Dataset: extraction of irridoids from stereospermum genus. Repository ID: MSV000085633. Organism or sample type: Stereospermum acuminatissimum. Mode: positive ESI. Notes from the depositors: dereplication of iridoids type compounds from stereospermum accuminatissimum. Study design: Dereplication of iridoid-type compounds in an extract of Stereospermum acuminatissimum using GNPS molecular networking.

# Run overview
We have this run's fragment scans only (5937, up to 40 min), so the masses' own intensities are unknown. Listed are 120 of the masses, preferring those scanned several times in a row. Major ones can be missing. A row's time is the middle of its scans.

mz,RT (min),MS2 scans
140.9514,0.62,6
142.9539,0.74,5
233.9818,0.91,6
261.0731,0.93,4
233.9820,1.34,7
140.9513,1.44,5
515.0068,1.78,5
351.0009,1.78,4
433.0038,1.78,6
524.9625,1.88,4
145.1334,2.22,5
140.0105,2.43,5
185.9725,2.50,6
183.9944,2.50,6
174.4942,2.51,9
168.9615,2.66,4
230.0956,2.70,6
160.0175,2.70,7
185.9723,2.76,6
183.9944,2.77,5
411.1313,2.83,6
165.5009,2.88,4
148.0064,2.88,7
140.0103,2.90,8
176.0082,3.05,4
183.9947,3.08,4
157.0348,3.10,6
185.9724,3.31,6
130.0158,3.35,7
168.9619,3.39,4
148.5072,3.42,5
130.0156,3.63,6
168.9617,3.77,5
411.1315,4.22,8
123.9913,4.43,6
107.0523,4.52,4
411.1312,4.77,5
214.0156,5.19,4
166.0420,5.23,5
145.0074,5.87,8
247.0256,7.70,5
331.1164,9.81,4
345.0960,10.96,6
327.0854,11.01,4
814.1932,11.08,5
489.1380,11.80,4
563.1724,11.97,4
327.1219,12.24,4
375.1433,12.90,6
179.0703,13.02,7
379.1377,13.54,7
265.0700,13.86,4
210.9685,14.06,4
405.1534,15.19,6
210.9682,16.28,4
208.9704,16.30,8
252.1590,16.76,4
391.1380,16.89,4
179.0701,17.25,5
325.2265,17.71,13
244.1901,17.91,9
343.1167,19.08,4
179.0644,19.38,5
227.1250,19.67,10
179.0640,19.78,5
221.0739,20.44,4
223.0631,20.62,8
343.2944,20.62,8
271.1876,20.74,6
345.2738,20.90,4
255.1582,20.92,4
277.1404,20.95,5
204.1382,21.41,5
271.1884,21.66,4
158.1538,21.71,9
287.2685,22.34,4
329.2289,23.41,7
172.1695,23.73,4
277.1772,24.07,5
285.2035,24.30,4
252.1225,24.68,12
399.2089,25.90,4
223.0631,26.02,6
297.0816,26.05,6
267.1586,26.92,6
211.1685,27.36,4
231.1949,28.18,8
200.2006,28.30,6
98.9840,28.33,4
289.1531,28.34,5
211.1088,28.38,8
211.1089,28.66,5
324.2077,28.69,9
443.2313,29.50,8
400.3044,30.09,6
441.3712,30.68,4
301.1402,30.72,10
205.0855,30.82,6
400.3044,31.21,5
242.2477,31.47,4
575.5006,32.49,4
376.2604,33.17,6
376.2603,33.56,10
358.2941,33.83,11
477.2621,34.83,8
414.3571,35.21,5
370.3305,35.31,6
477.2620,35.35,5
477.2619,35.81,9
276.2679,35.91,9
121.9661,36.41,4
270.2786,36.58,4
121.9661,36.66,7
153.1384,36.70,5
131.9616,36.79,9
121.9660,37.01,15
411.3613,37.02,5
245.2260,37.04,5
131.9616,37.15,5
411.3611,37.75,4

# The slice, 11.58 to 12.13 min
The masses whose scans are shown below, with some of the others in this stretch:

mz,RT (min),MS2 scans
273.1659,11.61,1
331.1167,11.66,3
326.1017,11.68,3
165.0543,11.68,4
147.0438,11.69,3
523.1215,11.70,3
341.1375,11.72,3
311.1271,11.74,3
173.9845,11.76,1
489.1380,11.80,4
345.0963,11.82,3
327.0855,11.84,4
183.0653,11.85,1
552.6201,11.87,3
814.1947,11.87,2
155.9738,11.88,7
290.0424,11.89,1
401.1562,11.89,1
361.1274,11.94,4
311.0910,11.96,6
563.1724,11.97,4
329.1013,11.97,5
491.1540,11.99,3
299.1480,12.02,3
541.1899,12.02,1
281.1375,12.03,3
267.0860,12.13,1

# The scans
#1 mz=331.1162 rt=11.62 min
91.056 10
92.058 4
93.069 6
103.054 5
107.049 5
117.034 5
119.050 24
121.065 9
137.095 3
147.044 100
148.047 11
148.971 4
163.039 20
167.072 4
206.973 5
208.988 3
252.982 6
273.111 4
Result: C18H19O6+; most likely C18H18O6 as [M+H]+. No structure assigned. (p = 0.79).
Chance of each structure for C18H18O6 [M+H]+:
O=C(C=Cc1ccc(O)cc1)OCC1=CC(O)C2C=COC(O)C12 33%
none of these 67%
Peak assignments:
m/z 93.069 C7H9+
m/z 103.054 C8H7+
m/z 107.049 C7H7O+
m/z 117.034 C8H5O+
m/z 119.050 C8H7O+
m/z 121.065 C8H9O+
m/z 147.044 C9H7O2+
m/z 163.039 C9H7O3+

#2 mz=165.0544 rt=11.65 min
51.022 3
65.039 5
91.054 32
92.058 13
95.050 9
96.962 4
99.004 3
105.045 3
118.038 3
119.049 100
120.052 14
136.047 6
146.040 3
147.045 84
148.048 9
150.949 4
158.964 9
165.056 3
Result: Best ion formula, uncertain: C9H9O3+. Another ion of the same compound would help confirm this. (p = 0.78).
Peak assignments:
m/z 65.039 C5H5+
m/z 91.054 C7H7+ (loss of C2H2O3)
m/z 95.050 C6H7O+ (loss of C3H2O2)
m/z 119.049 C8H7O+ (loss of CH2O2)
m/z 147.045 C9H7O2+ (loss of H2O)
m/z 165.056 C9H9O3+ (precursor)

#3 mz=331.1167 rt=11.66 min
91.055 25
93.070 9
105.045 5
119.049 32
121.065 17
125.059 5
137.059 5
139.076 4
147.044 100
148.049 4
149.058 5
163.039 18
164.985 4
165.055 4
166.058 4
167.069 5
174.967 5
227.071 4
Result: C18H19O6+; most likely C18H18O6 as [M+H]+. No structure assigned. (p = 0.80).
Chance of each structure for C18H18O6 [M+H]+:
O=C(C=Cc1ccc(O)cc1)OCC1=CC(O)C2C=COC(O)C12 33%
none of these 67%
Peak assignments:
m/z 91.055 C7H7+
m/z 93.070 C7H9+
m/z 119.049 C8H7O+
m/z 121.065 C8H9O+
m/z 125.059 C7H9O2+
m/z 137.059 C8H9O2+
m/z 139.076 C8H11O2+
m/z 147.044 C9H7O2+
m/z 163.039 C9H7O3+
m/z 165.055 C9H9O3+

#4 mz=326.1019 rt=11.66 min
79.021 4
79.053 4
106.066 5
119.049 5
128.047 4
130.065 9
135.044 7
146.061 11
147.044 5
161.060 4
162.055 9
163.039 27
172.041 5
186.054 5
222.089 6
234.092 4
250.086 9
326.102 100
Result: Best ion formula, uncertain: C18H16NO5+. A better scan would help confirm this. (p = 0.77).
Chance of each structure for C18H15NO5 [M+H]+:
Cc1ncc(CO)c2cc(C(=O)c3ccc4c(c3)OCCO4)oc12 21%
O=C(CC1(O)C(=O)Nc2ccccc21)c1ccc2c(c1)OCCO2 3%
none of these 76%
Peak assignments:
m/z 106.066 C7H8N+
m/z 119.049 C8H7O+
m/z 130.065 C9H8N+
m/z 135.044 C8H7O2+
m/z 146.061 C9H8NO+
m/z 147.044 C9H7O2+
m/z 161.060 C10H9O2+
m/z 162.055 C9H8NO2+
m/z 163.039 C9H7O3+
m/z 186.054 C11H8NO2+
m/z 234.092 C16H12NO+ (loss of C2H4O4)
m/z 250.086 C16H12NO2+ (loss of C2H4O3)
m/z 326.102 C18H16NO5+ (precursor)

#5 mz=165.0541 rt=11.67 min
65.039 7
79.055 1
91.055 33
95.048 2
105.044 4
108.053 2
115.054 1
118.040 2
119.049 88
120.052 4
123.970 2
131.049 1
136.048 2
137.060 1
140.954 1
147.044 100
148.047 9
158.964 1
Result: Ion formula C9H9O3+; adduct and structure open. (p = 1.00). Likely class: Cinnamic acids and derivatives. Possibly formed in the source.
Peak assignments:
m/z 65.039 C5H5+
m/z 91.055 C7H7+ (loss of C2H2O3)
m/z 119.049 C8H7O+ (loss of CH2O2)
m/z 147.044 C9H7O2+ (loss of H2O)

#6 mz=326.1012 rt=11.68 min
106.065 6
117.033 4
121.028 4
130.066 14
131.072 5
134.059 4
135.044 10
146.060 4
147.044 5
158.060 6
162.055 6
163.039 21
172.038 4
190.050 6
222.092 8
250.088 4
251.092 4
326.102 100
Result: Best ion formula, uncertain: C18H16NO5+. (p = 0.90).
Peak assignments:
m/z 106.065 C7H8N+
m/z 117.033 C8H5O+
m/z 121.028 C7H5O2+
m/z 130.066 C9H8N+
m/z 131.072 C9H9N+•
m/z 135.044 C8H7O2+
m/z 146.060 C9H8NO+
m/z 147.044 C9H7O2+
m/z 158.060 C10H8NO+
m/z 162.055 C9H8NO2+
m/z 163.039 C9H7O3+
m/z 190.050 C10H8NO3+
m/z 222.092 C15H12NO+
m/z 326.102 C18H16NO5+ (precursor)

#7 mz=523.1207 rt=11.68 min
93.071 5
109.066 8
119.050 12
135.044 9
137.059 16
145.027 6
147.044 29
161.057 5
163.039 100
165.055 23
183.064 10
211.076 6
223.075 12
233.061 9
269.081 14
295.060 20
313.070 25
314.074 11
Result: C27H23O11+; most likely C27H22O11 as [M+H]+. No structure assigned. (p = 0.83).
Peak assignments:
m/z 93.071 C7H9+
m/z 119.050 C8H7O+
m/z 135.044 C8H7O2+
m/z 137.059 C8H9O2+
m/z 147.044 C9H7O2+
m/z 163.039 C9H7O3+
m/z 165.055 C9H9O3+
m/z 183.064 C9H11O4+
m/z 211.076 C14H11O2+
m/z 223.075 C15H11O2+
m/z 233.061 C16H9O2+
m/z 269.081 C16H13O4+
m/z 295.060 C17H11O5+
m/z 313.070 C17H13O6+

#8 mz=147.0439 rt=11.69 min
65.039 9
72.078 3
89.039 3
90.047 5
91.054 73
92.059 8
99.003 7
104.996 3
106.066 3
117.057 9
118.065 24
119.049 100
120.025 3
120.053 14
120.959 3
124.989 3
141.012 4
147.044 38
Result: Ion formula C9H7O2+; adduct and structure open. A better scan would help confirm this. (p = 0.98).
Peak assignments:
m/z 65.039 C5H5+ (loss of C4H2O2)
m/z 91.054 C7H7+ (loss of C2O2)
m/z 119.049 C8H7O+ (loss of CO)
m/z 147.044 C9H7O2+ (precursor)

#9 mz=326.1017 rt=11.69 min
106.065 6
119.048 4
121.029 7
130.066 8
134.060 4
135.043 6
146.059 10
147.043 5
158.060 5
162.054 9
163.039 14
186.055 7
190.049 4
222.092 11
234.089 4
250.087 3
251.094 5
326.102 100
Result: Best ion formula, uncertain: C18H16NO5+. (p = 0.78).
Chance of each structure for C18H15NO5 [M+H]+:
Cc1ncc(CO)c2cc(C(=O)c3ccc4c(c3)OCCO4)oc12 29%
O=C(CC1(O)C(=O)Nc2ccccc21)c1ccc2c(c1)OCCO2 4%
none of these 67%
Peak assignments:
m/z 106.065 C7H8N+
m/z 119.048 C8H7O+
m/z 121.029 C7H5O2+
m/z 134.060 C8H8NO+
m/z 135.043 C8H7O2+
m/z 146.059 C9H8NO+
m/z 147.043 C9H7O2+
m/z 158.060 C10H8NO+
m/z 162.054 C9H8NO2+
m/z 163.039 C9H7O3+
m/z 186.055 C11H8NO2+
m/z 190.049 C10H8NO3+
m/z 222.092 C15H12NO+
m/z 250.087 C16H12NO2+ (loss of C2H4O3)
m/z 251.094 C16H13NO2+•
m/z 326.102 C18H16NO5+ (precursor)

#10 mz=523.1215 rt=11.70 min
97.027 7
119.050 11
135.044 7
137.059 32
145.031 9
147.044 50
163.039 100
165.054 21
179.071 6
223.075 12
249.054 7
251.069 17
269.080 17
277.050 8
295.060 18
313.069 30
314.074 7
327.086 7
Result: C27H23O11+; most likely C27H22O11 as [M+H]+. No structure assigned. (p = 0.83).
Peak assignments:
m/z 119.050 C8H7O+
m/z 135.044 C8H7O2+
m/z 137.059 C8H9O2+
m/z 147.044 C9H7O2+
m/z 163.039 C9H7O3+
m/z 165.054 C9H9O3+
m/z 179.071 C10H11O3+
m/z 223.075 C15H11O2+
m/z 249.054 C16H9O3+
m/z 269.080 C16H13O4+
m/z 277.050 C17H9O4+
m/z 295.060 C17H11O5+
m/z 327.086 C18H15O6+

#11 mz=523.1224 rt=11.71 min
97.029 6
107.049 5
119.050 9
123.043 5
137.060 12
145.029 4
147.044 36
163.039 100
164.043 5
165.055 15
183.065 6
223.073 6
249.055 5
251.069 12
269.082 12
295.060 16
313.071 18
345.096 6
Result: C27H23O11+; most likely C27H22O11 as [M+H]+. No structure assigned. (p = 0.83).
Peak assignments:
m/z 97.029 C5H5O2+
m/z 107.049 C7H7O+
m/z 119.050 C8H7O+
m/z 123.043 C7H7O2+
m/z 137.060 C8H9O2+
m/z 145.029 C9H5O2+
m/z 147.044 C9H7O2+
m/z 163.039 C9H7O3+
m/z 165.055 C9H9O3+
m/z 183.065 C9H11O4+
m/z 249.055 C16H9O3+
m/z 251.069 C16H11O3+
m/z 295.060 C17H11O5+
m/z 313.071 C17H13O6+

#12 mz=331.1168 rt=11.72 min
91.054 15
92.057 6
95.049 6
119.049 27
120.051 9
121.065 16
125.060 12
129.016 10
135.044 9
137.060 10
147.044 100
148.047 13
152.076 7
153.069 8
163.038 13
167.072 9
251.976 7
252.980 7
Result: C18H19O6+; most likely C18H18O6 as [M+H]+. No structure assigned. (p = 0.79).
Peak assignments:
m/z 91.054 C7H7+
m/z 95.049 C6H7O+
m/z 119.049 C8H7O+
m/z 121.065 C8H9O+
m/z 125.060 C7H9O2+
m/z 135.044 C8H7O2+
m/z 137.060 C8H9O2+
m/z 147.044 C9H7O2+
m/z 153.069 C12H9+
m/z 163.038 C9H7O3+

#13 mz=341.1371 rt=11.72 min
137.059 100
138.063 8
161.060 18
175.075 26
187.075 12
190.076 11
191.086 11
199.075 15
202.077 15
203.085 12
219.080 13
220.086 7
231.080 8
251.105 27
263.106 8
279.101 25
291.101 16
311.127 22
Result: Ion formula C20H21O5+; adduct and structure open. (p = 1.00).
Peak assignments:
m/z 137.059 C8H9O2+
m/z 161.060 C10H9O2+
m/z 175.075 C11H11O2+
m/z 187.075 C12H11O2+
m/z 191.086 C15H11+
m/z 199.075 C13H11O2+
m/z 202.077 C16H10+•
m/z 203.085 C16H11+
m/z 219.080 C16H11O+
m/z 231.080 C17H11O+
m/z 279.101 C18H15O3+ (loss of C2H6O2)
m/z 291.101 C19H15O3+
m/z 311.127 C19H19O4+ (loss of CH2O)

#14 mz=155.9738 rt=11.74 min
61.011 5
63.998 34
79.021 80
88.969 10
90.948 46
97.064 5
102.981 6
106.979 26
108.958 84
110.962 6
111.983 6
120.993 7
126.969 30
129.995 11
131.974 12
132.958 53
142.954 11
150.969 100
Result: Reads as inorganic or metal-containing ion. (p = 0.80)

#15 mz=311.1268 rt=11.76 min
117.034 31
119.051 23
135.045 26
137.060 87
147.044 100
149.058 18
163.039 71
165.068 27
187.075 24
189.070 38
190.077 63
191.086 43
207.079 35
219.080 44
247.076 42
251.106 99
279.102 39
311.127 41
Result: Ion formula C19H19O4+; adduct and structure open. (p = 0.92).
Peak assignments:
m/z 117.034 C8H5O+
m/z 135.045 C8H7O2+
m/z 137.060 C8H9O2+
m/z 147.044 C9H7O2+
m/z 163.039 C9H7O3+
m/z 187.075 C12H11O2+
m/z 189.070 C15H9+
m/z 190.077 C15H10+•
m/z 191.086 C15H11+
m/z 219.080 C16H11O+ (loss of C3H8O3)
m/z 247.076 C17H11O2+
m/z 251.106 C17H15O2+ (loss of C2H4O2)
m/z 279.102 C18H15O3+ (loss of CH4O)
m/z 311.127 C19H19O4+ (precursor)

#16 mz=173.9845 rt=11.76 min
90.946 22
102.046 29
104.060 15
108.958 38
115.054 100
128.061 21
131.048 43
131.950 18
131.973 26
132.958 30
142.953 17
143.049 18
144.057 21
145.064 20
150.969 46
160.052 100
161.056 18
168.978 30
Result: Precursor loses C2H2O to 131.973. Formula: undetermined. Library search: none.

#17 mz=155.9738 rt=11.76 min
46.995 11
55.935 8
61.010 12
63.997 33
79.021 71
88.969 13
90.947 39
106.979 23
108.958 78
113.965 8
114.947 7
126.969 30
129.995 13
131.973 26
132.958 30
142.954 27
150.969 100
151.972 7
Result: Reads as inorganic or metal-containing ion. (p = 0.80)

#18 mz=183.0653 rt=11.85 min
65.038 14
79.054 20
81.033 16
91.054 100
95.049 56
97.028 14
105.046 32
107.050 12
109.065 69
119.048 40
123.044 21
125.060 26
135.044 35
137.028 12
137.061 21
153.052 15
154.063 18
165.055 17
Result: Best ion formula, uncertain: C9H11O4+. This spectrum alone may not be enough to confirm it. (p = 0.70).
Peak assignments:
m/z 65.038 C5H5+
m/z 79.054 C6H7+
m/z 91.054 C7H7+ (loss of C2H4O4)
m/z 95.049 C6H7O+ (loss of C3H4O3)
m/z 97.028 C5H5O2+ (loss of C4H6O2)
m/z 107.050 C7H7O+ (loss of C2H4O3)
m/z 109.065 C7H9O+ (loss of C2H2O3)
m/z 119.048 C8H7O+ (loss of CH2O2 + H2O)
m/z 123.044 C7H7O2+ (loss of C2H4O2)
m/z 125.060 C7H9O2+ (loss of C2H2O2)
m/z 135.044 C8H7O2+ (loss of CH4O2)
m/z 137.061 C8H9O2+ (loss of CH2O2)
m/z 154.063 C8H10O3+•
m/z 165.055 C9H9O3+ (loss of H2O)

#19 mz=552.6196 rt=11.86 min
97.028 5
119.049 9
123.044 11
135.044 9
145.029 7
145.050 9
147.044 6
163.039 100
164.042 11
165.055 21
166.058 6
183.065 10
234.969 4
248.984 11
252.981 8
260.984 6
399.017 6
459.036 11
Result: Fragments with one fitting formula: 145.050 C6H9O4+, 123.044 C7H7O2+. Formula: undetermined. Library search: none.

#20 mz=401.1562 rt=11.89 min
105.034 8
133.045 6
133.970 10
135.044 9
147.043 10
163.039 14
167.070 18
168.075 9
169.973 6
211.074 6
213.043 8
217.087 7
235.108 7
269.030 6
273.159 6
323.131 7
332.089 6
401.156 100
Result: Best ion formula, uncertain: C20H26NaO7+. (p = 0.85).
Peak assignments:
m/z 105.034 C7H5O+
m/z 135.044 C8H7O2+
m/z 147.043 C9H7O2+
m/z 163.039 C9H7O3+
m/z 167.070 C9H11O3+
m/z 211.074 C12H12NaO2+
m/z 217.087 C13H13O3+
m/z 401.156 C20H26NaO7+ (precursor)

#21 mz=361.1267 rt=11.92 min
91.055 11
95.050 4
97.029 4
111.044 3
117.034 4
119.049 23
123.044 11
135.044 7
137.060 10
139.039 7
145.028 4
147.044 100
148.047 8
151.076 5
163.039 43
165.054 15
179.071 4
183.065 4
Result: C19H21O7+; most likely C19H20O7 as [M+H]+. No structure assigned. (p = 0.73).
Peak assignments:
m/z 91.055 C7H7+
m/z 95.050 C6H7O+
m/z 97.029 C5H5O2+
m/z 119.049 C8H7O+
m/z 123.044 C7H7O2+
m/z 135.044 C8H7O2+
m/z 137.060 C8H9O2+
m/z 139.039 C7H7O3+
m/z 147.044 C9H7O2+
m/z 151.076 C9H11O2+
m/z 163.039 C9H7O3+
m/z 165.054 C9H9O3+

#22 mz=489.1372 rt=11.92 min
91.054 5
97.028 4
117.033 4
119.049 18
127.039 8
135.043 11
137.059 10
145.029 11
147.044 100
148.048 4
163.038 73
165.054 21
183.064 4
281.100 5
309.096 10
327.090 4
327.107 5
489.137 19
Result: Ion formula C24H25O11+; adduct and structure open. (p = 0.98).
Peak assignments:
m/z 91.054 C7H7+
m/z 117.033 C8H5O+
m/z 119.049 C8H7O+
m/z 127.039 C6H7O3+
m/z 137.059 C8H9O2+
m/z 145.029 C9H5O2+
m/z 147.044 C9H7O2+
m/z 163.038 C9H7O3+
m/z 165.054 C9H9O3+
m/z 309.096 C15H17O7+
m/z 327.107 C15H19O8+
m/z 489.137 C24H25O11+ (precursor)

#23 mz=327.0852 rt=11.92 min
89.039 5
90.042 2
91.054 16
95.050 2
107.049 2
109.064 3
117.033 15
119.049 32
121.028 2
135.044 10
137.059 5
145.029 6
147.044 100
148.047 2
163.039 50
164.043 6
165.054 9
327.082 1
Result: Ion formula C18H15O6+; adduct and structure open. (p = 0.97).
Peak assignments:
m/z 89.039 C7H5+
m/z 91.054 C7H7+
m/z 117.033 C8H5O+
m/z 119.049 C8H7O+
m/z 135.044 C8H7O2+
m/z 137.059 C8H9O2+
m/z 145.029 C9H5O2+
m/z 147.044 C9H7O2+
m/z 163.039 C9H7O3+
m/z 165.054 C9H9O3+

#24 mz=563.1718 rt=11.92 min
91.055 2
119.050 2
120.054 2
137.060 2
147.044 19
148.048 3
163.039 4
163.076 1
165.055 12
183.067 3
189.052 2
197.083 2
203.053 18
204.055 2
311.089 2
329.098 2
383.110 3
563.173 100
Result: C25H32NaO13+; most likely C25H32O13 as [M+Na]+. No structure assigned. (p = 0.95).
Peak assignments:
m/z 91.055 C7H7+
m/z 137.060 C8H9O2+
m/z 147.044 C9H7O2+
m/z 163.039 C9H7O3+
m/z 163.076 C10H11O2+
m/z 165.055 C9H9O3+
m/z 189.052 C9H10NaO3+
m/z 203.053 C6H12NaO6+
m/z 311.089 C16H16NaO5+
m/z 383.110 C19H20NaO7+
m/z 563.173 C25H32NaO13+ (precursor)

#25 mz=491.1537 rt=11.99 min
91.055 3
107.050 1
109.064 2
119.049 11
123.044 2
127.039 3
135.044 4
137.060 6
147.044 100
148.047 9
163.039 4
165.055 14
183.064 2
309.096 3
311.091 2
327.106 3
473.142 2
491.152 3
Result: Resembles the [M+H]+ spectrum of [(4E)-7-acetyloxy-6-hydroxy-2-methyl-10-oxo-2,3,6,7,8,9-hexahydrooxecin-3-yl] (E)-but-2-enoate (O=C(C=Cc1ccc(O)cc1)OCC1OC(OC(=O)C=Cc2ccc(O)cc2)C(O)C(O)C1O, m/z 473.1442); the precursor differs by +H2O. Ion formula C24H27O11+. Suggests water added: a hydrated form, or a less dehydrated ion of the same compound. The link is tentative.
Peak assignments:
m/z 91.055 C7H7+
m/z 109.064 C7H9O+
m/z 119.049 C8H7O+
m/z 127.039 C6H7O3+
m/z 137.060 C8H9O2+
m/z 147.044 C9H7O2+
m/z 165.055 C9H9O3+
m/z 183.064 C9H11O4+
m/z 309.096 C15H17O7+
m/z 491.152 C24H27O11+ (precursor)

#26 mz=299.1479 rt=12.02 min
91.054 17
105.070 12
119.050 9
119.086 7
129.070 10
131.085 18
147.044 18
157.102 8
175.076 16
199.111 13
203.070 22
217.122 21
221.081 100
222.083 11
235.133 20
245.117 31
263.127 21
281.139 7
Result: C15H23O6+; most likely C15H22O6 as [M+H]+. No structure assigned. (p = 0.94).
Peak assignments:
m/z 91.054 C7H7+
m/z 105.070 C8H9+
m/z 119.050 C8H7O+
m/z 119.086 C9H11+
m/z 129.070 C10H9+
m/z 131.085 C10H11+
m/z 147.044 C9H7O2+
m/z 157.102 C12H13+
m/z 199.111 C14H15O+
m/z 203.070 C12H11O3+
m/z 217.122 C14H17O2+
m/z 221.081 C12H13O4+
m/z 235.133 C14H19O3+ (loss of CH2O2 + H2O)
m/z 245.117 C15H17O3+ (loss of 3 H2O)
m/z 281.139 C15H21O5+ (loss of H2O)

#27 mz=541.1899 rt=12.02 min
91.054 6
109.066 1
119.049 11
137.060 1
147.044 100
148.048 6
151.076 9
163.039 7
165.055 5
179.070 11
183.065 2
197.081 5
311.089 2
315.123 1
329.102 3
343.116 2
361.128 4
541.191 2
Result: Elutes with scan 24, and the two masses fit one molecule, C25H32O13, as [M+Na]+ there and [M+H]+ here. That would make the ion C25H33O13+.
Chance of each structure for C25H32O13 [M+H]+:
COC1CC2C(OC(=O)C=Cc3ccc(O)cc3)C3OC3(CO)C2C(OC2OC(CO)C(O)C(O)C2O)O1 (in silico) 8%
CC1(O)C(OC(=O)C=Cc2ccc(O)cc2)CC2(O)C(CO)=COC(OC3OC(CO)C(O)C(O)C3O)C21 (in silico) 3%
COC1C2C=COC(OC3OC(CO)C(O)C(O)C3O)C2C(O)(COC(=O)C=Cc2ccc(O)cc2)C1O (in silico) 3%
none of these 86%
Peak assignments:
m/z 91.054 C7H7+
m/z 119.049 C8H7O+
m/z 147.044 C9H7O2+
m/z 151.076 C9H11O2+
m/z 163.039 C9H7O3+
m/z 165.055 C9H9O3+
m/z 179.070 C10H11O3+
m/z 197.081 C10H13O4+
m/z 361.128 C19H21O7+
m/z 541.191 C25H33O13+ (precursor)

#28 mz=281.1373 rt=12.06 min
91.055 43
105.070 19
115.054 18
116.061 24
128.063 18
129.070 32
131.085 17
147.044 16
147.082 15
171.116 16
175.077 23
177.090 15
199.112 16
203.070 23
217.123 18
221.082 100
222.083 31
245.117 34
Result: Elutes with scan 26, and together they fit one molecule, C15H22O6, as [M+H]+ there and [M+H-H2O]+ here. That would make the ion C15H21O5+.
Chance of each structure for C15H20O5 [M+H]+:
Koningic acid, CC(C)C1CCC2(CO2)C2C(=O)OCC(C(=O)O)=CC12 17%
CC(C)C1CCC2=C(C(=O)OC2)C1C=C(CO)C(=O)O 4%
none of these 79%
Peak assignments:
m/z 91.055 C7H7+
m/z 105.070 C8H9+
m/z 115.054 C9H7+
m/z 116.061 C9H8+•
m/z 128.063 C10H8+•
m/z 129.070 C10H9+
m/z 131.085 C10H11+
m/z 147.044 C9H7O2+
m/z 171.116 C13H15+
m/z 177.090 C11H13O2+
m/z 199.112 C14H15O+
m/z 203.070 C12H11O3+
m/z 217.123 C14H17O2+ (loss of CH2O2 + H2O)
m/z 221.082 C12H13O4+ (loss of C3H8O)
m/z 245.117 C15H17O3+ (loss of 2 H2O)

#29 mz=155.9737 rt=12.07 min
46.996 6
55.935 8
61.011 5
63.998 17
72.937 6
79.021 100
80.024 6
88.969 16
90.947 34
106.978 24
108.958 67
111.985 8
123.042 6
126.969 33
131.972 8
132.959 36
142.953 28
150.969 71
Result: Reads as inorganic or metal-containing ion. (p = 0.80)

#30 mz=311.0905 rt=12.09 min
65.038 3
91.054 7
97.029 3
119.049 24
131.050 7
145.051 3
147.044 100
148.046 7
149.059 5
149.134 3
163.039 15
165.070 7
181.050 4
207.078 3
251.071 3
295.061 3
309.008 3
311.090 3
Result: C18H15O5+; most likely C18H14O5 as [M+H]+. No structure assigned. (p = 0.80).
Peak assignments:
m/z 91.054 C7H7+
m/z 119.049 C8H7O+
m/z 131.050 C9H7O+
m/z 147.044 C9H7O2+
m/z 149.059 C9H9O2+
m/z 163.039 C9H7O3+
m/z 165.070 C13H9+
m/z 311.090 C18H15O5+ (precursor)

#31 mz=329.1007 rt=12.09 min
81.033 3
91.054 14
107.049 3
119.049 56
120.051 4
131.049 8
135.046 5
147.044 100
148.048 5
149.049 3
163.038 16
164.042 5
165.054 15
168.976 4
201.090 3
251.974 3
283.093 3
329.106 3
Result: Level 3: related to the [M+H]+ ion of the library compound, O=C(CCc1ccc(O)cc1)N=C(Cc1ccc(O)cc1)C(=O)O, with +O -HN (+0.9840 Da). So [M+H]+ of C18H16O6. The scaffold is a hypothesis.
Peak assignments:
m/z 91.054 C7H7+
m/z 119.049 C8H7O+
m/z 147.044 C9H7O2+
m/z 163.038 C9H7O3+
m/z 329.106 C18H17O6+ (precursor)

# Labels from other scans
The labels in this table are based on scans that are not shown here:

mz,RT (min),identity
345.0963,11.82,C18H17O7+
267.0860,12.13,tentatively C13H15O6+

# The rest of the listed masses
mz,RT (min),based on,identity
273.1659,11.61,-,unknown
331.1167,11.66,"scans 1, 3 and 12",probably C18H18O6 [M+H]+
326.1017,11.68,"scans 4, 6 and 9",tentatively C18H16NO5+
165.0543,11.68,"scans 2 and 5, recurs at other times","tentatively C9H9O3+ (perhaps background, or a peak's tail)"
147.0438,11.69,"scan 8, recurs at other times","probably C9H7O2+ (perhaps background, or a peak's tail)"
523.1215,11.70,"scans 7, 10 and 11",probably C27H22O11 [M+H]+
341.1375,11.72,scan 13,C20H21O5+
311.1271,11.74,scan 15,C19H19O4+
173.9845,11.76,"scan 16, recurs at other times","unknown (perhaps background, or a peak's tail)"
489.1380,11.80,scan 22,C24H25O11+
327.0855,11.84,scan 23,C18H15O6+
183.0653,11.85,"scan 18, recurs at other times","tentatively C9H11O4+ (perhaps background, or a peak's tail)"
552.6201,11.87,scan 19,unknown
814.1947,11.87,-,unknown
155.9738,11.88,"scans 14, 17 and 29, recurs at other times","probably an inorganic or metal-containing ion (perhaps background, or a peak's tail)"
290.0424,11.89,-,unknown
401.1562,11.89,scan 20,tentatively C20H26NaO7+
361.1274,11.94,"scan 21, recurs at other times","probably C19H20O7 [M+H]+ (perhaps background, or a peak's tail)"
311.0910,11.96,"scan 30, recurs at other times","probably C18H14O5 [M+H]+ (perhaps background, or a peak's tail)"
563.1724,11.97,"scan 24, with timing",probably [M+Na]+ of the molecule that gives 541.1899 (C25H32O13)
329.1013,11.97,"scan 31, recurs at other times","probably C18H16O6 [M+H]+ (perhaps background, or a peak's tail)"
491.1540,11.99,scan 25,C24H27O11+
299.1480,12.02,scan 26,probably C15H22O6 [M+H]+
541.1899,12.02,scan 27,probably C25H32O13 [M+H]+
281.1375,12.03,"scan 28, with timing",probably [M+H-H2O]+ of the molecule that gives 299.1480 (C15H22O6)

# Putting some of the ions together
- At 12.02 min, 2 masses probably come from one molecule, C15H22O6: 299.1480 [M+H]+ and 281.1375 [M+H-H2O]+.
- At 12.02 min, 2 masses probably come from one molecule, C25H32O13: 541.1899 [M+H]+ and 563.1724 [M+Na]+.